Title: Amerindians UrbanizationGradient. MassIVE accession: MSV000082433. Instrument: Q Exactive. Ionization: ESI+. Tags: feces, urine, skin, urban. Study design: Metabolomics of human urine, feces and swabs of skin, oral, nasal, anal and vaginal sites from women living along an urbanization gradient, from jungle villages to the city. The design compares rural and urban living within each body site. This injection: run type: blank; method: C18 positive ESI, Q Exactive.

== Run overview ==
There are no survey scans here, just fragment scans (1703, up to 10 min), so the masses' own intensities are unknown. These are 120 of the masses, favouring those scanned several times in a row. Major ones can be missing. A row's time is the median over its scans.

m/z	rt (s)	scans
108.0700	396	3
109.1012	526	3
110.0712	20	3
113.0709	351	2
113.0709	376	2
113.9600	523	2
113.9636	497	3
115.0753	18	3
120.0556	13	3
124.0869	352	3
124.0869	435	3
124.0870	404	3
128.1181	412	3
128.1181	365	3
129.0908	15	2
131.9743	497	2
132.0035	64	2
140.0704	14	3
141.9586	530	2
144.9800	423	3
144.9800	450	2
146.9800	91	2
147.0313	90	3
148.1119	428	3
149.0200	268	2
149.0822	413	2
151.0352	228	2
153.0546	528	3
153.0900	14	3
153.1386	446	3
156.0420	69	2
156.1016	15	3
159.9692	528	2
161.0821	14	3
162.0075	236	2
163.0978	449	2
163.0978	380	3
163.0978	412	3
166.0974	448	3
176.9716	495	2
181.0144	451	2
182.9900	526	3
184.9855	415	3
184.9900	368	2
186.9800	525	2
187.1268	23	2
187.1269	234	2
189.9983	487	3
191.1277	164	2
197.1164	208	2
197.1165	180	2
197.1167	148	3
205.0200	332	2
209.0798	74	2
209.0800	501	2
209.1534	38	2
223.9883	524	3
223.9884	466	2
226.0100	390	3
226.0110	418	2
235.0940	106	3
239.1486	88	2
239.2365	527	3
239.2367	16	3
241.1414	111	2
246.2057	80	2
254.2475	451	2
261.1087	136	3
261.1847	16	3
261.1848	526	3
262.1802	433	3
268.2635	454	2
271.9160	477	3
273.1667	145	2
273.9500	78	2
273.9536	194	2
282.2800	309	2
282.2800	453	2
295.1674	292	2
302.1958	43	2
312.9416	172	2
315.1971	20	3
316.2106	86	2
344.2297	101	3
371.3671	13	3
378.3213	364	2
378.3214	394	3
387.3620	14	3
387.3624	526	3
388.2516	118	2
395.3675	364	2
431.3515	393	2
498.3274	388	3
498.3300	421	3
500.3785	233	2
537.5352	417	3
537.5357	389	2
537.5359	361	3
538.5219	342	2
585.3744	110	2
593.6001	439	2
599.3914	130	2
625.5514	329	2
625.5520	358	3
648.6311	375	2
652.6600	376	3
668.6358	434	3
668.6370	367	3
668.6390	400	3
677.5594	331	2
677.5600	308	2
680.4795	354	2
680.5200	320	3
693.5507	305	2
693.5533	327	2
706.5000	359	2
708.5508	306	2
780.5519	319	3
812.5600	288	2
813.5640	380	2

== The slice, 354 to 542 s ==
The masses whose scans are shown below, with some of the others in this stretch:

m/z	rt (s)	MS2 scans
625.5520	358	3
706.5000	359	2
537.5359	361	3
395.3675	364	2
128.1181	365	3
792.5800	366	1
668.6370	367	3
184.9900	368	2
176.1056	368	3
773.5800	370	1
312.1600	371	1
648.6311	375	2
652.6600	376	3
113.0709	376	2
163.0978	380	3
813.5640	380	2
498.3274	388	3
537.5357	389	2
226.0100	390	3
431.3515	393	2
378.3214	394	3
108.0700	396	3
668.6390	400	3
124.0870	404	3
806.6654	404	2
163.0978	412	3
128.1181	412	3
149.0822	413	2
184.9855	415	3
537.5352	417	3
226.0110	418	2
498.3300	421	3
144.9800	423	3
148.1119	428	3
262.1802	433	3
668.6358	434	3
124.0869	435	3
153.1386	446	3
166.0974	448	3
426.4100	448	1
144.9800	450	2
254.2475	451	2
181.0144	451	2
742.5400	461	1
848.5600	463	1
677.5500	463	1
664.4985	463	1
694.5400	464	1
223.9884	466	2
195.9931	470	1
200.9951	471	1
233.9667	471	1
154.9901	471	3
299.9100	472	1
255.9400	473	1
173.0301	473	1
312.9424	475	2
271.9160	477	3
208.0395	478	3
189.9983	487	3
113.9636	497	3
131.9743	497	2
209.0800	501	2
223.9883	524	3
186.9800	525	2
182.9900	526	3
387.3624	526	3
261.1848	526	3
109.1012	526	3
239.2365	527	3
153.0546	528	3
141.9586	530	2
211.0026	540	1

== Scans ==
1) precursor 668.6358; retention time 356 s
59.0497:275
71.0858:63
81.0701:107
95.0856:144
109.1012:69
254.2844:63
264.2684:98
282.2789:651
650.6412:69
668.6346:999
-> Candidate ion formulas, none certain: C45H82NO2+ 0.68. If C45H82NO2+: peaks explained: 282.2789 C18H36NO+, 264.2684 C18H34N+, 254.2844 C17H36N+, 109.1012 C8H13+, 95.0856 C7H11+, 81.0701 C6H9+, 71.0858 C5H11+, 59.0497 C3H7O+. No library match.

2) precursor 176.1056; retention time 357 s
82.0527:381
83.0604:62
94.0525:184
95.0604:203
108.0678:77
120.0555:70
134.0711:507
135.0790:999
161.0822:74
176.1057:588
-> No confident formula. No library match.

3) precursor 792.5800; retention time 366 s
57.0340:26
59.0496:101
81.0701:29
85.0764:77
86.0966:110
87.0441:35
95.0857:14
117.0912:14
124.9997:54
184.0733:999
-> By mass alone: 86.0966 C5H12N+, 85.0764 C4H9N2+, 59.0496 C3H7O+. No confident formula. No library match.

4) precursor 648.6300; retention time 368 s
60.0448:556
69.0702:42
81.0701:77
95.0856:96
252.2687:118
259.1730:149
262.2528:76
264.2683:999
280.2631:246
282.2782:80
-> Cer 18:1;O2/24:1, C42H81NO3, [M+H]+; ceramide by its class-specific fragments.
Assigned peaks: 282.2782 C18H36NO+; 280.2631 C18H34NO+; 264.2683 C18H34N+; 262.2528 C18H32N+; 252.2687 C17H34N+; 95.0856 C7H11+; 81.0701 C6H9+; 69.0702 C5H9+; 60.0448 C2H6NO+

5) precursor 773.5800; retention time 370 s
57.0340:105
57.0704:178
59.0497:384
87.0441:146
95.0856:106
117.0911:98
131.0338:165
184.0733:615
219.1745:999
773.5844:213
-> A weak lead: PC 34:3, C42H78NO8P, [M+NH4]+.
Assigned peaks: 773.5844 precursor; 219.1745 C15H23O+; 184.0733 C5H15NO4P+; 131.0338 C5H7O4+; 117.0911 C6H13O2+; 95.0856 C7H11+; 87.0441 C4H7O2+; 59.0497 C3H7O+; 57.0704 C4H9+; 57.0340 C3H5O+

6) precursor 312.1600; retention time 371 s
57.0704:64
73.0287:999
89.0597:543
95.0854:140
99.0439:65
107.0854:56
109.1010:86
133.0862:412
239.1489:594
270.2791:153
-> By mass alone: 109.1010 C8H13+, 107.0854 C8H11+, 95.0854 C7H11+, 89.0597 C4H9O2+, 73.0287 C3H5O2+, 57.0704 C4H9+. Commonly read as 89.0597 (polyethylene glycol unit), though other structures fit. No confident formula. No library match.

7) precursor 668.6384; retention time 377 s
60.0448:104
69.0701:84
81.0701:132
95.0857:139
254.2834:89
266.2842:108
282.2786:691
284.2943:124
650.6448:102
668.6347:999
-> By mass alone: 95.0857 C7H11+, 81.0701 C6H9+, 69.0701 C5H9+, 60.0448 C2H6NO+. Candidate ion formulas, none certain: C42H86NO2S+ 0.09. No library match.

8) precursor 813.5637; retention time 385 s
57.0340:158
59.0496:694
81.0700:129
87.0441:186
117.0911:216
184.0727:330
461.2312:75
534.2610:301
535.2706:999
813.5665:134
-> By mass alone: 87.0441 C4H7O2+, 81.0700 C6H9+, 59.0496 C3H7O+, 57.0340 C3H5O+. No confident formula. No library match.

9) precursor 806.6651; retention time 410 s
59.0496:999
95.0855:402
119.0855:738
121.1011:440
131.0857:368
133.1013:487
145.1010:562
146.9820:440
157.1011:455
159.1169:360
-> By mass alone: 159.1169 C12H15+, 157.1011 C12H13+, 145.1010 C11H13+, 133.1013 C10H13+, 131.0857 C10H11+, 121.1011 C9H13+, 119.0855 C9H11+, 95.0855 C7H11+, 59.0496 C3H7O+. No confident formula. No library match.

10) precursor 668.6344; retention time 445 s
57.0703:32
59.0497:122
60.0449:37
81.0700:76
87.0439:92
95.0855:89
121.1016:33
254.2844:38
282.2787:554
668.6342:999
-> Candidate ion formulas, none certain: C45H82NO2+ 0.82. If C45H82NO2+: fragment formulas: 282.2787 C18H36NO+, 254.2844 C17H36N+, 121.1016 C9H13+, 95.0855 C7H11+, 87.0439 C4H7O2+, 81.0700 C6H9+, 59.0497 C3H7O+, 57.0703 C4H9+. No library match.

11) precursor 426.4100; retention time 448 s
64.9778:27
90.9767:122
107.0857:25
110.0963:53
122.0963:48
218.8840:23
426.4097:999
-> Best ion formula, uncertain: C30H52N+. Another ion of the same compound would help confirm this.

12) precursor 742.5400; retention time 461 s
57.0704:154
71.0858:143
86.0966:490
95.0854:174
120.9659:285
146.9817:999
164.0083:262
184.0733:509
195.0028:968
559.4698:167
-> Composition C41H77NO8P+; not identified further. A better scan would help confirm this.

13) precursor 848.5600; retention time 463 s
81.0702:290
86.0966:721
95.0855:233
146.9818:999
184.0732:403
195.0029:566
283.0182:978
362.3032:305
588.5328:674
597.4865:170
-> By mass alone: 95.0855 C7H11+, 86.0966 C5H12N+, 81.0702 C6H9+. No confident formula. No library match.

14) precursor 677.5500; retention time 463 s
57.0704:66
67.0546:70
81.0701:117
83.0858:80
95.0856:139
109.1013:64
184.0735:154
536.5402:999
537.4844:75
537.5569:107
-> By mass alone: 109.1013 C8H13+, 95.0856 C7H11+, 83.0858 C6H11+, 81.0701 C6H9+, 67.0546 C5H7+, 57.0704 C4H9+. No confident formula. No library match.

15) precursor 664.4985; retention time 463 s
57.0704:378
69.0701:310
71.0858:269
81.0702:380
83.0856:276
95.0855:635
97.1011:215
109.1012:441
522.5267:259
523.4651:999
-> By mass alone: 109.1012 C8H13+, 97.1011 C7H13+, 95.0855 C7H11+, 83.0856 C6H11+, 81.0702 C6H9+, 71.0858 C5H11+, 69.0701 C5H9+, 57.0704 C4H9+. No confident formula. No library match.

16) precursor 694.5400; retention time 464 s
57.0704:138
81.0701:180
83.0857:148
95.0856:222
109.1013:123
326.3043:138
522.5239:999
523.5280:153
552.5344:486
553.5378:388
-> Candidate ion formulas, none certain: C44H72NO5+ 0.52. If C44H72NO5+: peaks explained: 553.5378 C39H69O+, 326.3043 C20H40NO2+, 109.1013 C8H13+, 95.0856 C7H11+, 83.0857 C6H11+, 81.0701 C6H9+, 57.0704 C4H9+. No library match.

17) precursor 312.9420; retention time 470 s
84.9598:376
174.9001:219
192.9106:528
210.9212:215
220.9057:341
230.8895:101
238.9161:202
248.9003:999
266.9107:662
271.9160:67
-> Likely inorganic or metal-containing ion.

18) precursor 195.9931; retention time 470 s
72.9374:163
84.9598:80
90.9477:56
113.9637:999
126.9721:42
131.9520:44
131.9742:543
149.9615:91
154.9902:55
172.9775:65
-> Likely inorganic or metal-containing ion.

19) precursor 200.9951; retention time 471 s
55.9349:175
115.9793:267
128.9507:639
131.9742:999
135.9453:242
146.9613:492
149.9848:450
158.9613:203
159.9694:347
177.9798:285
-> Likely inorganic or metal-containing ion.

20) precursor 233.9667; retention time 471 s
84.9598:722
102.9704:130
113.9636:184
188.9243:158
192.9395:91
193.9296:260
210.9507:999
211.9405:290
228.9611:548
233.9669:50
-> Likely inorganic or metal-containing ion.

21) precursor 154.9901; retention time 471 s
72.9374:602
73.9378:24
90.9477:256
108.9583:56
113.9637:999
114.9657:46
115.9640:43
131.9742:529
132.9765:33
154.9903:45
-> Likely inorganic or metal-containing ion.

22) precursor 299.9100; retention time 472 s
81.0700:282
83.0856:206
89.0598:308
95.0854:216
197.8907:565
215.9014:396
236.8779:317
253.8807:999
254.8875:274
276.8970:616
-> Likely inorganic or metal-containing ion. A better scan would help confirm this.

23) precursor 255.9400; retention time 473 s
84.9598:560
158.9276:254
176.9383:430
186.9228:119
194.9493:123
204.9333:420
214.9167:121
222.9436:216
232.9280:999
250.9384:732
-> Likely inorganic or metal-containing ion.

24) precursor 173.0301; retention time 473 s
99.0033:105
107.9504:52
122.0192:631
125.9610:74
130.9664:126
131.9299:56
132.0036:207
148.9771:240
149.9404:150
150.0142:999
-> Likely inorganic or metal-containing ion.

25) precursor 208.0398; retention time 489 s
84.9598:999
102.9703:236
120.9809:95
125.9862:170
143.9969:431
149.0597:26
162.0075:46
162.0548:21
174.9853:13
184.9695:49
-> Probably not a sample metabolite as such: calcium adduct ion, CaC7H10N3O2+.

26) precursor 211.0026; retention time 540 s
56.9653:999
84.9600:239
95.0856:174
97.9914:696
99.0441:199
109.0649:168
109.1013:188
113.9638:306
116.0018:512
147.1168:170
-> No confident formula. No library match.

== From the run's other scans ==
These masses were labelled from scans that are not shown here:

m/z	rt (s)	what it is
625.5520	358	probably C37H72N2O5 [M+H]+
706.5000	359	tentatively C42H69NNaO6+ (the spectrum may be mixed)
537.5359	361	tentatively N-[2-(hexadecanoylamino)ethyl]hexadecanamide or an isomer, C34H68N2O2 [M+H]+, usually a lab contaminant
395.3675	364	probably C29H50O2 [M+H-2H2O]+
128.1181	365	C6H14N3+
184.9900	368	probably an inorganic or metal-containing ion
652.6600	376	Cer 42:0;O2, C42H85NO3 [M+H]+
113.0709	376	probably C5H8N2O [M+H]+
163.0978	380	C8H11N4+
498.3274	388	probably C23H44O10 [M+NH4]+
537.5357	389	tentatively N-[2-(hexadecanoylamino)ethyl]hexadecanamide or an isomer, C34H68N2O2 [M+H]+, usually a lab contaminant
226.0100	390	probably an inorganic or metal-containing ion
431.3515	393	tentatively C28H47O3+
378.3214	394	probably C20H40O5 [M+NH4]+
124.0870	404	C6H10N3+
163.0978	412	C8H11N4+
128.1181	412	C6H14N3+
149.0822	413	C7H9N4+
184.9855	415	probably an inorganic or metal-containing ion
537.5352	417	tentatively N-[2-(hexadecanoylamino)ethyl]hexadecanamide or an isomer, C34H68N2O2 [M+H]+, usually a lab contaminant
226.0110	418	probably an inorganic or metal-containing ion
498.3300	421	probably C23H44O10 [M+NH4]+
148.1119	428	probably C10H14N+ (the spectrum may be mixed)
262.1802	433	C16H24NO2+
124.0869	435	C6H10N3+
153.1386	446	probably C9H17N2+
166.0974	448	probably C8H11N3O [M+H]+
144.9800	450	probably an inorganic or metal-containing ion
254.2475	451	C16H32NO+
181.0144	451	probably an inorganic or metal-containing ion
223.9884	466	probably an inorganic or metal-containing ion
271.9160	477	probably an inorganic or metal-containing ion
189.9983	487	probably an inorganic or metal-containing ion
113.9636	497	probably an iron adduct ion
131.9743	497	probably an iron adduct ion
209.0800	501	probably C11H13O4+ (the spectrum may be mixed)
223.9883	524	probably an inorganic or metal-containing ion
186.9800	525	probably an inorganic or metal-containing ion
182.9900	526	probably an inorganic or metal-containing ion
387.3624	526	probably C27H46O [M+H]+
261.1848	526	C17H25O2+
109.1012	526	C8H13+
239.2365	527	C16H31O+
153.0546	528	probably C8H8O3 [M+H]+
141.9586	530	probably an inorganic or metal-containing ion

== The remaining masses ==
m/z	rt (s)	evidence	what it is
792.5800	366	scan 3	unlabelled
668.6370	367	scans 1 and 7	unlabelled
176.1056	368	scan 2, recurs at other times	unlabelled (perhaps background, or a peak's tail)
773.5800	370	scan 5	tentatively PC 34:3, C42H78NO8P [M+NH4]+
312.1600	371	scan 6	unlabelled
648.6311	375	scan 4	Cer 18:1;O2/24:1, C42H81NO3 [M+H]+
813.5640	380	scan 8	unlabelled
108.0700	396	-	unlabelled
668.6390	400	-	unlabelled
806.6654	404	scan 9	unlabelled
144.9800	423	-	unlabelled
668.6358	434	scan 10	unlabelled
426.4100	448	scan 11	tentatively C30H52N+
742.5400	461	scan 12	probably C41H77NO8P+
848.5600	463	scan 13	unlabelled
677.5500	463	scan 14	unlabelled
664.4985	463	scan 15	unlabelled
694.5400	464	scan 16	unlabelled
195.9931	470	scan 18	probably an inorganic or metal-containing ion
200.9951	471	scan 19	probably an inorganic or metal-containing ion
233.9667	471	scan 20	probably an inorganic or metal-containing ion
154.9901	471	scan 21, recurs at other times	probably an inorganic or metal-containing ion (perhaps background, or a peak's tail)
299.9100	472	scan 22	probably an inorganic or metal-containing ion
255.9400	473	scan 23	probably an inorganic or metal-containing ion
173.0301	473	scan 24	probably an inorganic or metal-containing ion
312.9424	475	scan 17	probably an inorganic or metal-containing ion
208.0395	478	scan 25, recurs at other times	probably a calcium adduct ion (perhaps background, or a peak's tail)
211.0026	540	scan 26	unlabelled